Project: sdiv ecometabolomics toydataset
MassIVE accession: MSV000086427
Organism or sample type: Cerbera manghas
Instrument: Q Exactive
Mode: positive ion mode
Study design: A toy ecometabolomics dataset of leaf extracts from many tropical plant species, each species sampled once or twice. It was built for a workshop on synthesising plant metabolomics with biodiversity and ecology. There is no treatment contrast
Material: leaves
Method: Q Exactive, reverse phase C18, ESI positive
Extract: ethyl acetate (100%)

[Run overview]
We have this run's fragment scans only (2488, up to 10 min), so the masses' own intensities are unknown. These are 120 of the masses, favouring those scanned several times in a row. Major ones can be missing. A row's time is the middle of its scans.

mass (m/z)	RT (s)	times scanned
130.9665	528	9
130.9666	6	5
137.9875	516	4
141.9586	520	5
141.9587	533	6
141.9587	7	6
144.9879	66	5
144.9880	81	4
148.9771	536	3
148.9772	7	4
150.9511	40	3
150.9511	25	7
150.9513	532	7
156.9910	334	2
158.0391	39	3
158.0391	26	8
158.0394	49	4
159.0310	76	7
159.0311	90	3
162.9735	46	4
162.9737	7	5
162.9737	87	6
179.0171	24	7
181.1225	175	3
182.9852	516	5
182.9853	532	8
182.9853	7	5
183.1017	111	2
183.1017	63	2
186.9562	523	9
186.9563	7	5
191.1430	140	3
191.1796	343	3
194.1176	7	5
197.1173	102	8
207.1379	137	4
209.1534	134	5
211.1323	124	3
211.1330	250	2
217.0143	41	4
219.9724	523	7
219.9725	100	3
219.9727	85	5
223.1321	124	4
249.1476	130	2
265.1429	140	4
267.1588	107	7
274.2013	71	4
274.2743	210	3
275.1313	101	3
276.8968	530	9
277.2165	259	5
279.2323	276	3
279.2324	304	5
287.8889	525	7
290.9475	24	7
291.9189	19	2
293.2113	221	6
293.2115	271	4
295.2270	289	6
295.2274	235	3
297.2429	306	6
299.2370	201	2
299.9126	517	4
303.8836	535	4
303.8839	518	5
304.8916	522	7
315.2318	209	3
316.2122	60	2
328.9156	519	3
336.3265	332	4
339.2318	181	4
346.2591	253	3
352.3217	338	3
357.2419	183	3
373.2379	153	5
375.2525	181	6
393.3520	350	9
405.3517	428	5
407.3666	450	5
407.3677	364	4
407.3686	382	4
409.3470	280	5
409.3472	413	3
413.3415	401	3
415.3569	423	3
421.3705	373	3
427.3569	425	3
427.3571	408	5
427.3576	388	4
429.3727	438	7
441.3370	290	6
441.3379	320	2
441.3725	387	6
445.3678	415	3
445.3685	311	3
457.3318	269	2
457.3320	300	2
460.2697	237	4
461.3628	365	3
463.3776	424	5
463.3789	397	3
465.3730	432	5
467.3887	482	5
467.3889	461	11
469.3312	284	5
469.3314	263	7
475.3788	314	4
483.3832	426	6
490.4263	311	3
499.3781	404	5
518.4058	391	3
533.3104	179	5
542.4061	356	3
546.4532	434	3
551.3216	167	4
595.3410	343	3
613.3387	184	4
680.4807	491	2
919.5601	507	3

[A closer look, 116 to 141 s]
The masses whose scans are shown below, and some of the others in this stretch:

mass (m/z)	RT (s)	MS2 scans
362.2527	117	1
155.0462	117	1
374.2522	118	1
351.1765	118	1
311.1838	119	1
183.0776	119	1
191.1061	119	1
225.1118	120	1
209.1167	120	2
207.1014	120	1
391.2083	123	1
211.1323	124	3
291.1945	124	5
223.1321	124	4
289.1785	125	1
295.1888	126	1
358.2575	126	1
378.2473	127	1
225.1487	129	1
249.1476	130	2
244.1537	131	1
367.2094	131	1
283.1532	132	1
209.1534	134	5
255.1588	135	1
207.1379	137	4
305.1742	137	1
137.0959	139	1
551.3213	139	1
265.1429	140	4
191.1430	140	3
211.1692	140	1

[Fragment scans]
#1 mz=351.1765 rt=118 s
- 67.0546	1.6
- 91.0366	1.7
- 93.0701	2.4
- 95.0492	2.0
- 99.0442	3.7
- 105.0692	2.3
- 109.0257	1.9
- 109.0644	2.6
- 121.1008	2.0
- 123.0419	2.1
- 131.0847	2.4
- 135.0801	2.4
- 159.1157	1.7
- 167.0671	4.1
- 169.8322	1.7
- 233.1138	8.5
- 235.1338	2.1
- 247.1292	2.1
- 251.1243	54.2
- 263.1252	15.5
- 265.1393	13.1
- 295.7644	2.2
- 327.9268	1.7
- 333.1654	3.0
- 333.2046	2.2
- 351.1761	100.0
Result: Formula candidates: C14H27N2O8+ 0.72. Top candidate: [M+H]+ of C14H26N2O8. Under C14H27N2O8+: fragments: 333.1654 C14H25N2O7+, 265.1393 C10H21N2O6+, 263.1252 C10H19N2O6+, 251.1243 C9H19N2O6+, 233.1138 C9H17N2O5+, 167.0671 C4H11N2O5+, 135.0801 C9H11O+, 109.0644 C7H9O+, 105.0692 C8H9+, 99.0442 C5H7O2+, 93.0701 C7H9+. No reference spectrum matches.

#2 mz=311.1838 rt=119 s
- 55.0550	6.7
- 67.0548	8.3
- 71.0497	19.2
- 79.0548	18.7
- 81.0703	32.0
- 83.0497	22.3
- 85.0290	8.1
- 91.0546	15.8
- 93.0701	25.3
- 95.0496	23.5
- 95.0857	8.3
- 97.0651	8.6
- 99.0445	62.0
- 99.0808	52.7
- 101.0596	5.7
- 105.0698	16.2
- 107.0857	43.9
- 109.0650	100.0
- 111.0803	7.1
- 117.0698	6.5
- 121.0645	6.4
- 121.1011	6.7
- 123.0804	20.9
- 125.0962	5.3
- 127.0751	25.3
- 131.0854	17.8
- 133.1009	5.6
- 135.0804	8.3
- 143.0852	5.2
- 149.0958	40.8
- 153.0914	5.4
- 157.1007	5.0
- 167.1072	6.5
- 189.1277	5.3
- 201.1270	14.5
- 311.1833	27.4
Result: Best ion formula, uncertain: C17H27O5+.
Assigned peaks: 55.0550: C4H7+; 67.0548: C5H7+; 71.0497: C4H7O+; 79.0548: C6H7+; 81.0703: C6H9+; 83.0497: C5H7O+; 85.0290: C4H5O2+; 91.0546: C7H7+; 93.0701: C7H9+; 95.0496: C6H7O+; 95.0857: C7H11+; 97.0651: C6H9O+; 99.0445: C5H7O2+; 99.0808: C6H11O+; 101.0596: C5H9O2+; 105.0698: C8H9+; 107.0857: C8H11+; 109.0650: C7H9O+; 111.0803: C7H11O+; 117.0698: C9H9+; 121.0645: C8H9O+; 123.0804: C8H11O+; 125.0962: C8H13O+; 127.0751: C7H11O2+; 131.0854: C10H11+; 135.0804: C9H11O+; 143.0852: C11H11+; 149.0958: C10H13O+; 153.0914: C9H13O2+; 157.1007: C12H13+; 167.1072: C10H15O2+; 189.1277: C13H17O+; 201.1270: C14H17O+; 311.1833: C17H27O5+ precursor

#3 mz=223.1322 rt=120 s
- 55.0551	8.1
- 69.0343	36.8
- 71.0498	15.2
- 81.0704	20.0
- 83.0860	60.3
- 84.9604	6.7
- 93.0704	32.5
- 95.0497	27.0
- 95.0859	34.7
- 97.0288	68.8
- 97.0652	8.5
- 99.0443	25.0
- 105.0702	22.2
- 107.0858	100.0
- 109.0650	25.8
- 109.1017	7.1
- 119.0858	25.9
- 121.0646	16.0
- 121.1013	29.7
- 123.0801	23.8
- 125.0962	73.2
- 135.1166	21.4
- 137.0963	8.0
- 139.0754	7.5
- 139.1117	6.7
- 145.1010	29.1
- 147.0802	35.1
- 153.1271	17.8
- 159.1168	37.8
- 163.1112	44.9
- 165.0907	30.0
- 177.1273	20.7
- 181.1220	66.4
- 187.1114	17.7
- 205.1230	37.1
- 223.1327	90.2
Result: The ion is C13H19O3+.
Assigned peaks: 55.0551: C4H7+; 69.0343: C4H5O+; 71.0498: C4H7O+; 81.0704: C6H9+; 83.0860: C6H11+; 93.0704: C7H9+; 95.0497: C6H7O+; 95.0859: C7H11+; 97.0288: C5H5O2+; 97.0652: C6H9O+; 99.0443: C5H7O2+; 105.0702: C8H9+; 107.0858: C8H11+; 109.0650: C7H9O+; 109.1017: C8H13+; 119.0858: C9H11+; 121.0646: C8H9O+; 123.0801: C8H11O+; 125.0962: C8H13O+; 137.0963: C9H13O+; 139.0754: C8H11O2+; 139.1117: C9H15O+; 147.0802: C10H11O+; 153.1271: C10H17O+; 159.1168: C12H15+; 163.1112: C11H15O+; 165.0907: C10H13O2+; 177.1273: C12H17O+; 181.1220: C11H17O2+; 187.1114: C13H15O+; 205.1230: C13H17O2+; 223.1327: C13H19O3+ precursor

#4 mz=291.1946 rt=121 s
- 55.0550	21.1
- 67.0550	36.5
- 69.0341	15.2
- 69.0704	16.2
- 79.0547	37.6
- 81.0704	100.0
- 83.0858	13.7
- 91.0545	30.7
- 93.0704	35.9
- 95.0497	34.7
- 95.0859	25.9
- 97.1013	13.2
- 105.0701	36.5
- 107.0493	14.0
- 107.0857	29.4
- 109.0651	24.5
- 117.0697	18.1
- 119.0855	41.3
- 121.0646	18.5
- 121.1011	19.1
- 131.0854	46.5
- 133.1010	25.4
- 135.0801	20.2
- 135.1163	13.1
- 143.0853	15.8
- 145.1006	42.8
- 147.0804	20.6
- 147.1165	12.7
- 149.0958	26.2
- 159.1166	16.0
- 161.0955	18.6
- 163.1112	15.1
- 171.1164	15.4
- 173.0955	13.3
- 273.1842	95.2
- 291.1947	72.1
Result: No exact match. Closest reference: FA 18:2;O3 ([M+H-2H2O]+ 293.2111), shifted by -2.0157 (-H2). That gives C18H27O3+. Treat the relationship as a lead only.
Assigned peaks: 55.0550: C4H7+; 67.0550: C5H7+; 69.0704: C5H9+; 79.0547: C6H7+; 81.0704: C6H9+; 83.0858: C6H11+; 91.0545: C7H7+; 93.0704: C7H9+; 95.0497: C6H7O+; 95.0859: C7H11+; 97.1013: C7H13+; 105.0701: C8H9+; 107.0493: C7H7O+; 107.0857: C8H11+; 109.0651: C7H9O+; 117.0697: C9H9+; 119.0855: C9H11+; 121.0646: C8H9O+; 131.0854: C10H11+; 135.0801: C9H11O+; 143.0853: C11H11+; 147.0804: C10H11O+; 149.0958: C10H13O+; 159.1166: C12H15+; 163.1112: C11H15O+; 171.1164: C13H15+; 273.1842: C18H25O2+; 291.1947: C18H27O3+ precursor

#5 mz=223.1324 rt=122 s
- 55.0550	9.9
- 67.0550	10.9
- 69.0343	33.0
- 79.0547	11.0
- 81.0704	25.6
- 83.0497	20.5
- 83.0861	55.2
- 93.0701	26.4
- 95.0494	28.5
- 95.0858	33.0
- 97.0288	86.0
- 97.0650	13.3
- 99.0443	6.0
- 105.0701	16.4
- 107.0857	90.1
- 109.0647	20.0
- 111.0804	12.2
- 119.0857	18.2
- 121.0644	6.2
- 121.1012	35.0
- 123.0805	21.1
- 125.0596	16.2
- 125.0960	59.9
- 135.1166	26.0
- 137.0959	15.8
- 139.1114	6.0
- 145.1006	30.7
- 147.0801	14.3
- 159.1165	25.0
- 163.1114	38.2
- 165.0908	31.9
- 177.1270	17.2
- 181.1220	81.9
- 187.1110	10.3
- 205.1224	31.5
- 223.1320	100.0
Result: The ion is C13H19O3+.
Assigned peaks: 55.0550: C4H7+; 67.0550: C5H7+; 69.0343: C4H5O+; 79.0547: C6H7+; 81.0704: C6H9+; 83.0497: C5H7O+; 83.0861: C6H11+; 93.0701: C7H9+; 95.0494: C6H7O+; 95.0858: C7H11+; 97.0288: C5H5O2+; 97.0650: C6H9O+; 99.0443: C5H7O2+; 105.0701: C8H9+; 107.0857: C8H11+; 109.0647: C7H9O+; 111.0804: C7H11O+; 119.0857: C9H11+; 121.0644: C8H9O+; 123.0805: C8H11O+; 125.0596: C7H9O2+; 125.0960: C8H13O+; 137.0959: C9H13O+; 139.1114: C9H15O+; 147.0801: C10H11O+; 159.1165: C12H15+; 163.1114: C11H15O+; 165.0908: C10H13O2+; 177.1270: C12H17O+; 181.1220: C11H17O2+; 205.1224: C13H17O2+; 223.1320: C13H19O3+ precursor

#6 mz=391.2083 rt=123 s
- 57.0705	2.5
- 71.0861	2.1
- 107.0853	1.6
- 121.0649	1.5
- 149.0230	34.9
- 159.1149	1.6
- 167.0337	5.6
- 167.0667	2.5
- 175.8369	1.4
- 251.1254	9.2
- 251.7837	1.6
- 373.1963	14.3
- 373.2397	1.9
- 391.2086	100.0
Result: C20H32NaO6+; most likely C20H32O6 as [M+Na]+. No structure assigned.
Assigned peaks: 57.0705: C4H9+; 71.0861: C5H11+; 107.0853: C8H11+; 121.0649: C8H9O+; 149.0230: C8H5O3+; 167.0337: C8H7O4+; 251.1254: C12H20NaO4+; 391.2086: C20H32NaO6+ precursor

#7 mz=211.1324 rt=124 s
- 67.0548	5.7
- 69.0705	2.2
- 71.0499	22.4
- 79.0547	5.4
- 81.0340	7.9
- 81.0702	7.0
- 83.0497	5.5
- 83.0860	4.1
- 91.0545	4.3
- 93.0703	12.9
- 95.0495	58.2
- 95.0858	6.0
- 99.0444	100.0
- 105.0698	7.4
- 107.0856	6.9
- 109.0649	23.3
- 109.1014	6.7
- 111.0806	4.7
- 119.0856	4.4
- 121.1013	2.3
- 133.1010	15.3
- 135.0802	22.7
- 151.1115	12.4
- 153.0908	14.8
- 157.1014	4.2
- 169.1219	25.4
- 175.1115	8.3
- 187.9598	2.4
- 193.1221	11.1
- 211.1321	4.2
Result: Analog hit: 4-[(1S,2R,4S)-1,2,4-trihydroxy-2,6,6-trimethylcyclohexyl]but-3-en-2-one | CC(=O)C=CC1(O)C(C)(C)CC(O)CC1(C)O | [M+H-H2O]+ | delta -14.0157 | -CH2. That gives C12H19O3+. The formula is firmer than the structure.
Assigned peaks: 67.0548: C5H7+; 71.0499: C4H7O+; 79.0547: C6H7+; 81.0340: C5H5O+; 81.0702: C6H9+; 83.0497: C5H7O+; 91.0545: C7H7+; 93.0703: C7H9+; 95.0495: C6H7O+; 95.0858: C7H11+; 99.0444: C5H7O2+; 105.0698: C8H9+; 107.0856: C8H11+; 109.0649: C7H9O+; 109.1014: C8H13+; 119.0856: C9H11+; 135.0802: C9H11O+; 151.1115: C10H15O+; 153.0908: C9H13O2+; 169.1219: C10H17O2+; 193.1221: C12H17O2+; 211.1321: C12H19O3+ precursor

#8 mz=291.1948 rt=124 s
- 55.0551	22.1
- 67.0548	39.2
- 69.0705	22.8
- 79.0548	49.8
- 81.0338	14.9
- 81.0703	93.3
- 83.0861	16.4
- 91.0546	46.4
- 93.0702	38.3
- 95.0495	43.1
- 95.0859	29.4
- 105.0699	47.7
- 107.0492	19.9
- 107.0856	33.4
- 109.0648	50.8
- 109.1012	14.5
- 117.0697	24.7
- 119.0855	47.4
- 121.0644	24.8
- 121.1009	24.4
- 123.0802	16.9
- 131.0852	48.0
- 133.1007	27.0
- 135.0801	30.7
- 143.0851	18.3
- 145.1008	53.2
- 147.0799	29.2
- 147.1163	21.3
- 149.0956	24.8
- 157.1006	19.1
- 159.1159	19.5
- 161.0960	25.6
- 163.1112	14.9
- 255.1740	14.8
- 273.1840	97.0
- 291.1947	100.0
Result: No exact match. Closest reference: FA 18:3;O2 ([M+H-H2O]+ 293.2111), shifted by -2.0157 (-H2). That gives C18H27O3+. The link is tentative.
Assigned peaks: 55.0551: C4H7+; 67.0548: C5H7+; 69.0705: C5H9+; 79.0548: C6H7+; 81.0338: C5H5O+; 81.0703: C6H9+; 83.0861: C6H11+; 91.0546: C7H7+; 93.0702: C7H9+; 95.0495: C6H7O+; 95.0859: C7H11+; 105.0699: C8H9+; 107.0492: C7H7O+; 107.0856: C8H11+; 109.0648: C7H9O+; 109.1012: C8H13+; 117.0697: C9H9+; 119.0855: C9H11+; 121.0644: C8H9O+; 123.0802: C8H11O+; 131.0852: C10H11+; 135.0801: C9H11O+; 143.0851: C11H11+; 147.0799: C10H11O+; 149.0956: C10H13O+; 157.1006: C12H13+; 161.0960: C11H13O+; 163.1112: C11H15O+; 273.1840: C18H25O2+; 291.1947: C18H27O3+ precursor

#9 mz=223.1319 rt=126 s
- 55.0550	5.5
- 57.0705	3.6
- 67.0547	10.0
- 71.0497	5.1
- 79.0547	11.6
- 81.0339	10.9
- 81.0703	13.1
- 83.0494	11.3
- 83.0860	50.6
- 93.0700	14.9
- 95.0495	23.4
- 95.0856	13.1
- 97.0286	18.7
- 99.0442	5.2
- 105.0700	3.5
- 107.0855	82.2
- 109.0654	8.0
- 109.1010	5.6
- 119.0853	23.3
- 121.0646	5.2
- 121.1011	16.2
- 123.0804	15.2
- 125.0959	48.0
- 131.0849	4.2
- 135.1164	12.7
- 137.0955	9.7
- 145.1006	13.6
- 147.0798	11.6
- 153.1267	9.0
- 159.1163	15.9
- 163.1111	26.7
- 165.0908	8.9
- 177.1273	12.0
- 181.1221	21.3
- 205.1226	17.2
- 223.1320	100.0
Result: The ion is C13H19O3+.
Assigned peaks: 55.0550: C4H7+; 57.0705: C4H9+; 67.0547: C5H7+; 71.0497: C4H7O+; 79.0547: C6H7+; 81.0339: C5H5O+; 81.0703: C6H9+; 83.0494: C5H7O+; 83.0860: C6H11+; 93.0700: C7H9+; 95.0495: C6H7O+; 95.0856: C7H11+; 97.0286: C5H5O2+; 99.0442: C5H7O2+; 105.0700: C8H9+; 107.0855: C8H11+; 109.0654: C7H9O+; 109.1010: C8H13+; 119.0853: C9H11+; 121.0646: C8H9O+; 123.0804: C8H11O+; 125.0959: C8H13O+; 131.0849: C10H11+; 137.0955: C9H13O+; 159.1163: C12H15+; 165.0908: C10H13O2+; 177.1273: C12H17O+; 181.1221: C11H17O2+; 205.1226: C13H17O2+; 223.1320: C13H19O3+ precursor

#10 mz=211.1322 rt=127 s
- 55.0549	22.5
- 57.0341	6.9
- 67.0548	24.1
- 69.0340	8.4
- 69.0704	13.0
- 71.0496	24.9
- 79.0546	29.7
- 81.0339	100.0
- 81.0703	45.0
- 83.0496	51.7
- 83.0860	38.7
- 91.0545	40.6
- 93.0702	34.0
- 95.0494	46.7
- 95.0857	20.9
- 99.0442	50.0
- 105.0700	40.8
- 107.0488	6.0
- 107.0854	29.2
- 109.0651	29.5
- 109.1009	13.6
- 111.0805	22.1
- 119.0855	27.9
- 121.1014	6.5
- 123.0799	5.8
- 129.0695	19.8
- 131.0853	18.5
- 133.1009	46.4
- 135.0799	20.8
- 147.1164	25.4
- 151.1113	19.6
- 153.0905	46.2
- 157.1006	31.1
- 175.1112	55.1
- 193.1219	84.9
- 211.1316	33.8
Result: The ion is C12H19O3+.
Assigned peaks: 55.0549: C4H7+; 57.0341: C3H5O+; 67.0548: C5H7+; 69.0340: C4H5O+; 69.0704: C5H9+; 71.0496: C4H7O+; 79.0546: C6H7+; 81.0339: C5H5O+; 81.0703: C6H9+; 83.0496: C5H7O+; 83.0860: C6H11+; 91.0545: C7H7+; 93.0702: C7H9+; 95.0494: C6H7O+; 95.0857: C7H11+; 99.0442: C5H7O2+; 105.0700: C8H9+; 107.0488: C7H7O+; 107.0854: C8H11+; 109.0651: C7H9O+; 109.1009: C8H13+; 111.0805: C7H11O+; 119.0855: C9H11+; 123.0799: C8H11O+; 129.0695: C10H9+; 131.0853: C10H11+; 135.0799: C9H11O+; 151.1113: C10H15O+; 153.0905: C9H13O2+; 157.1006: C12H13+; 175.1112: C12H15O+; 193.1219: C12H17O2+; 211.1316: C12H19O3+ precursor

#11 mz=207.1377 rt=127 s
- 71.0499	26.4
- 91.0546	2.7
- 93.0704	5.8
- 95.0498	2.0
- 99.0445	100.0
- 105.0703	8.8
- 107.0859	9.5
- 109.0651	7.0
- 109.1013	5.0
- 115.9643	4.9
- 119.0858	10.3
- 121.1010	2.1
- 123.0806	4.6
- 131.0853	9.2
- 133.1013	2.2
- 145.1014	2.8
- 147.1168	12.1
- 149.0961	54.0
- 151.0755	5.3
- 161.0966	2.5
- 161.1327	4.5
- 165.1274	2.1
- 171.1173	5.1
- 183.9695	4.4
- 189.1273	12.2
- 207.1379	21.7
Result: The ion is C13H19O2+.
Assigned peaks: 71.0499: C4H7O+; 93.0704: C7H9+; 99.0445: C5H7O2+; 105.0703: C8H9+; 107.0859: C8H11+; 109.0651: C7H9O+; 109.1013: C8H13+; 119.0858: C9H11+; 123.0806: C8H11O+; 131.0853: C10H11+; 149.0961: C10H13O+; 151.0755: C9H11O2+; 161.1327: C12H17+; 171.1173: C13H15+; 189.1273: C13H17O+; 207.1379: C13H19O2+ precursor

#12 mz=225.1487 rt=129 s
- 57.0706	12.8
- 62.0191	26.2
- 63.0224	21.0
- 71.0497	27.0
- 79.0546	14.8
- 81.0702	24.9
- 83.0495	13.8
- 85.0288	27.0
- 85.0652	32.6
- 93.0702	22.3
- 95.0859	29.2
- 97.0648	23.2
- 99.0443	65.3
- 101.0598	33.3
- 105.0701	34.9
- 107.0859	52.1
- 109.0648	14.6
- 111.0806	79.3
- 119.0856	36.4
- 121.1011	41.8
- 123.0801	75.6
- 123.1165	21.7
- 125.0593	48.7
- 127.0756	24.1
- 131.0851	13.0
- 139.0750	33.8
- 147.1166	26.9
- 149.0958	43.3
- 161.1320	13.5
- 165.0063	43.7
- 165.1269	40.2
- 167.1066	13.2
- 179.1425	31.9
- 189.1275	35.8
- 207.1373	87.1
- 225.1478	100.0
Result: C13H21O3+; most likely C13H20O3 as [M+H]+. No structure assigned.
Assigned peaks: 57.0706: C4H9+; 63.0224: C5H3+; 71.0497: C4H7O+; 79.0546: C6H7+; 81.0702: C6H9+; 83.0495: C5H7O+; 85.0288: C4H5O2+; 85.0652: C5H9O+; 93.0702: C7H9+; 95.0859: C7H11+; 97.0648: C6H9O+; 99.0443: C5H7O2+; 101.0598: C5H9O2+; 105.0701: C8H9+; 107.0859: C8H11+; 109.0648: C7H9O+; 111.0806: C7H11O+; 119.0856: C9H11+; 123.0801: C8H11O+; 123.1165: C9H15+; 125.0593: C7H9O2+; 127.0756: C7H11O2+; 131.0851: C10H11+; 139.0750: C8H11O2+; 149.0958: C10H13O+; 161.1320: C12H17+; 165.1269: C11H17O+; 167.1066: C10H15O2+; 179.1425: C12H19O+; 189.1275: C13H17O+; 207.1373: C13H19O2+; 225.1478: C13H21O3+ precursor

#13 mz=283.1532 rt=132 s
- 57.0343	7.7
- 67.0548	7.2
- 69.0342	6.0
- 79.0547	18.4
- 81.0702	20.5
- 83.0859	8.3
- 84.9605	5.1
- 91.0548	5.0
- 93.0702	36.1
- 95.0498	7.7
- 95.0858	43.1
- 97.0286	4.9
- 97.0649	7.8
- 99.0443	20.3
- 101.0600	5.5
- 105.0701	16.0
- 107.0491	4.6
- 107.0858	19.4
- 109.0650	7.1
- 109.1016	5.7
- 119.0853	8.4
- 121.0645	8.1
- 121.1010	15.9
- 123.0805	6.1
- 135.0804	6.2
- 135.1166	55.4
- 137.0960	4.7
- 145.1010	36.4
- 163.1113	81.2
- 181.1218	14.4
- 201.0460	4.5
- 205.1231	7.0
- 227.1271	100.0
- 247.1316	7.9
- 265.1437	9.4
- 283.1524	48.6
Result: C15H23O5+; most likely C15H22O5 as [M+H]+. No structure assigned.
Assigned peaks: 57.0343: C3H5O+; 67.0548: C5H7+; 69.0342: C4H5O+; 79.0547: C6H7+; 81.0702: C6H9+; 83.0859: C6H11+; 91.0548: C7H7+; 93.0702: C7H9+; 95.0498: C6H7O+; 95.0858: C7H11+; 97.0286: C5H5O2+; 97.0649: C6H9O+; 99.0443: C5H7O2+; 101.0600: C5H9O2+; 105.0701: C8H9+; 107.0491: C7H7O+; 107.0858: C8H11+; 109.0650: C7H9O+; 109.1016: C8H13+; 119.0853: C9H11+; 121.0645: C8H9O+; 123.0805: C8H11O+; 135.0804: C9H11O+; 137.0960: C9H13O+; 163.1113: C11H15O+; 181.1218: C11H17O2+; 205.1231: C13H17O2+; 227.1271: C12H19O4+; 265.1437: C15H21O4+; 283.1524: C15H23O5+ precursor

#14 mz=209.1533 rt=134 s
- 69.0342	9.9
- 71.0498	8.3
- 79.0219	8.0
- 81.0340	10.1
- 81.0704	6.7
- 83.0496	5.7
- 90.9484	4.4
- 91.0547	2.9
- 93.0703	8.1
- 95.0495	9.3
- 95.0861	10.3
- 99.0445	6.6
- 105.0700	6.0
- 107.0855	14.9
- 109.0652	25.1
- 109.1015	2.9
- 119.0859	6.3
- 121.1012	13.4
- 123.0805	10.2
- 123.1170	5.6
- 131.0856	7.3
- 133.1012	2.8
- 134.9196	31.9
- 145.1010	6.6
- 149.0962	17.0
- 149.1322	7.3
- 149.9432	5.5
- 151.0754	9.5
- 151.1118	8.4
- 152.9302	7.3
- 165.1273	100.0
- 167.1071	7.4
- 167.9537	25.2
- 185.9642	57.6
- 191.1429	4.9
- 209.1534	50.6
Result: The ion is C13H21O2+.
Assigned peaks: 69.0342: C4H5O+; 71.0498: C4H7O+; 81.0340: C5H5O+; 81.0704: C6H9+; 83.0496: C5H7O+; 93.0703: C7H9+; 95.0495: C6H7O+; 95.0861: C7H11+; 99.0445: C5H7O2+; 105.0700: C8H9+; 107.0855: C8H11+; 109.0652: C7H9O+; 119.0859: C9H11+; 123.0805: C8H11O+; 123.1170: C9H15+; 131.0856: C10H11+; 149.0962: C10H13O+; 149.1322: C11H17+; 151.0754: C9H11O2+; 151.1118: C10H15O+; 165.1273: C11H17O+; 167.1071: C10H15O2+; 191.1429: C13H19O+; 209.1534: C13H21O2+ precursor

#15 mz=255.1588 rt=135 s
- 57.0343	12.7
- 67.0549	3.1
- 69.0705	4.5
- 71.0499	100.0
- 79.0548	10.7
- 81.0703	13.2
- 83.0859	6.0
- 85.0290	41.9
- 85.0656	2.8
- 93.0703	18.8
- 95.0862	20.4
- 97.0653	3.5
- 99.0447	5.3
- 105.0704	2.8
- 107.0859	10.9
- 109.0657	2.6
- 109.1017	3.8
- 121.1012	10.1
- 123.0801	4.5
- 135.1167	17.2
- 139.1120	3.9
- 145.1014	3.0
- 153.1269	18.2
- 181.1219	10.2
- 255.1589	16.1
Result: The ion is C14H23O4+.
Assigned peaks: 57.0343: C3H5O+; 69.0705: C5H9+; 71.0499: C4H7O+; 79.0548: C6H7+; 81.0703: C6H9+; 83.0859: C6H11+; 85.0290: C4H5O2+; 93.0703: C7H9+; 95.0862: C7H11+; 99.0447: C5H7O2+; 107.0859: C8H11+; 123.0801: C8H11O+; 153.1269: C10H17O+; 181.1219: C11H17O2+; 255.1589: C14H23O4+ precursor

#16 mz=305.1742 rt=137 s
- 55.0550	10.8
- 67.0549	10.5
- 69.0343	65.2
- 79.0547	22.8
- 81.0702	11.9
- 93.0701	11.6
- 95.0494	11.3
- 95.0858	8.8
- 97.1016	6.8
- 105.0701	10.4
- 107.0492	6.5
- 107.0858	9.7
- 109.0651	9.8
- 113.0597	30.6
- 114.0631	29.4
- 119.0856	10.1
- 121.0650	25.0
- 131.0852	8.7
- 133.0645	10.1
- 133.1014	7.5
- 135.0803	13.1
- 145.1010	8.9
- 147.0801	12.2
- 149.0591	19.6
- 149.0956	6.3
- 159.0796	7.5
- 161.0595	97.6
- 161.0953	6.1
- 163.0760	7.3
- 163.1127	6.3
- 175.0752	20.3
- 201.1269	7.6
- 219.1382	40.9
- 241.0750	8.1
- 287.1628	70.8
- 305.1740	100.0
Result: The ion is C18H25O4+.
Assigned peaks: 55.0550: C4H7+; 67.0549: C5H7+; 69.0343: C4H5O+; 79.0547: C6H7+; 81.0702: C6H9+; 93.0701: C7H9+; 95.0494: C6H7O+; 95.0858: C7H11+; 97.1016: C7H13+; 105.0701: C8H9+; 107.0492: C7H7O+; 107.0858: C8H11+; 109.0651: C7H9O+; 113.0597: C6H9O2+; 119.0856: C9H11+; 121.0650: C8H9O+; 131.0852: C10H11+; 133.0645: C9H9O+; 135.0803: C9H11O+; 147.0801: C10H11O+; 149.0956: C10H13O+; 161.0595: C10H9O2+; 163.0760: C10H11O2+; 163.1127: C11H15O+; 175.0752: C11H11O2+; 201.1269: C14H17O+; 219.1382: C14H19O2+; 305.1740: C18H25O4+ precursor

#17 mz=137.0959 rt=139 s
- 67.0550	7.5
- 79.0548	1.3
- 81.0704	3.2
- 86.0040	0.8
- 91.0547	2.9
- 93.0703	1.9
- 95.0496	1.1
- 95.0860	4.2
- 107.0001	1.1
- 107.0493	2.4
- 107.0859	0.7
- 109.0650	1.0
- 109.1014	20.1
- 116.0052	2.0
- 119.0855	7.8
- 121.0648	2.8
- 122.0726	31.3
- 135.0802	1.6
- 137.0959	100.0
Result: The ion is C9H13O+.
Assigned peaks: 67.0550: C5H7+; 81.0704: C6H9+; 91.0547: C7H7+; 93.0703: C7H9+; 95.0860: C7H11+; 107.0493: C7H7O+; 109.1014: C8H13+; 119.0855: C9H11+; 121.0648: C8H9O+; 122.0726: C8H10O+•; 137.0959: C9H13O+ precursor

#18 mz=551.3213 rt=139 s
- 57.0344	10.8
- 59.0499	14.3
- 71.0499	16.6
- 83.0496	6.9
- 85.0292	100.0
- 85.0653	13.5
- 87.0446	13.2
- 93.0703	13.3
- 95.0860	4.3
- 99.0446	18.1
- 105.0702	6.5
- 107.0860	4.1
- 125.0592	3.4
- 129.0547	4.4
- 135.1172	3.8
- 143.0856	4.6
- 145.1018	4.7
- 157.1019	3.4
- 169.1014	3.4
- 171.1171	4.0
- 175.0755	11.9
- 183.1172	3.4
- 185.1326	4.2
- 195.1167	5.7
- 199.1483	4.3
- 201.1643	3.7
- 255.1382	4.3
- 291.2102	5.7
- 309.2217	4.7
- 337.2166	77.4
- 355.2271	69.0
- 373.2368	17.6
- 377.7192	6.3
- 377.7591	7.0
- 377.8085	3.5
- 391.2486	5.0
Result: C30H47O9+; most likely C30H46O9 as [M+H]+. No structure assigned. Class: Steroids and steroid derivatives.
Assigned peaks: 57.0344: C3H5O+; 59.0499: C3H7O+; 71.0499: C4H7O+; 83.0496: C5H7O+; 85.0292: C4H5O2+; 85.0653: C5H9O+; 87.0446: C4H7O2+; 93.0703: C7H9+; 95.0860: C7H11+; 99.0446: C5H7O2+; 105.0702: C8H9+; 107.0860: C8H11+; 129.0547: C6H9O3+; 143.0856: C11H11+; 171.1171: C13H15+; 175.0755: C11H11O2+; 185.1326: C14H17+; 195.1167: C15H15+; 199.1483: C15H19+; 255.1382: C17H19O2+; 291.2102: C22H27+; 309.2217: C22H29O+; 355.2271: C23H31O3+; 373.2368: C23H33O4+; 391.2486: C23H35O5+

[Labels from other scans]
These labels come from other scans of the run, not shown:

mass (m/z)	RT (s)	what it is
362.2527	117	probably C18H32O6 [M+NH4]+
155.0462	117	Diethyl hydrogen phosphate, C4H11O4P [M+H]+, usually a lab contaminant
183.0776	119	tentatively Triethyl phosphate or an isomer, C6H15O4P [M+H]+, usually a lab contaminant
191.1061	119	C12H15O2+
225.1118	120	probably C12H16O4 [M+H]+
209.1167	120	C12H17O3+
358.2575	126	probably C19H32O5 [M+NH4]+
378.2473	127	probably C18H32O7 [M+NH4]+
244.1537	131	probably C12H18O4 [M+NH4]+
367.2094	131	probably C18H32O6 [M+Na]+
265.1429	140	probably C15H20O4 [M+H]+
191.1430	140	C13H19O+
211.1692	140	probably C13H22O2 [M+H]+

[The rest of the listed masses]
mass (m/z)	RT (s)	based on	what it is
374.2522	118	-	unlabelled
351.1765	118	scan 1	unlabelled
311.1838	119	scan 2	tentatively C17H27O5+
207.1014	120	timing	probably [M+H-H2O]+ of the molecule that gives 225.1118 (C12H16O4)
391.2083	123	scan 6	probably C20H32O6 [M+Na]+
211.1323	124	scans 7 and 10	C12H19O3+
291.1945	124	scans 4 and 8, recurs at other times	C18H27O3+ (perhaps background, or a peak's tail)
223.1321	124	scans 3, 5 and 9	C13H19O3+
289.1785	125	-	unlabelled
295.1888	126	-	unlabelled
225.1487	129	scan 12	probably C13H20O3 [M+H]+
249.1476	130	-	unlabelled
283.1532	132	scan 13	probably C15H22O5 [M+H]+
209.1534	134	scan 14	C13H21O2+
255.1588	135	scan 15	C14H23O4+
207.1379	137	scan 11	C13H19O2+
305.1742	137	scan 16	C18H25O4+
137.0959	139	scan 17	C9H13O+
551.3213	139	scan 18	probably C30H46O9 [M+H]+

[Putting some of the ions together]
- At 120 s, 2 masses probably come from one molecule, C12H16O4: 225.1118 [M+H]+ and 207.1014 [M+H-H2O]+.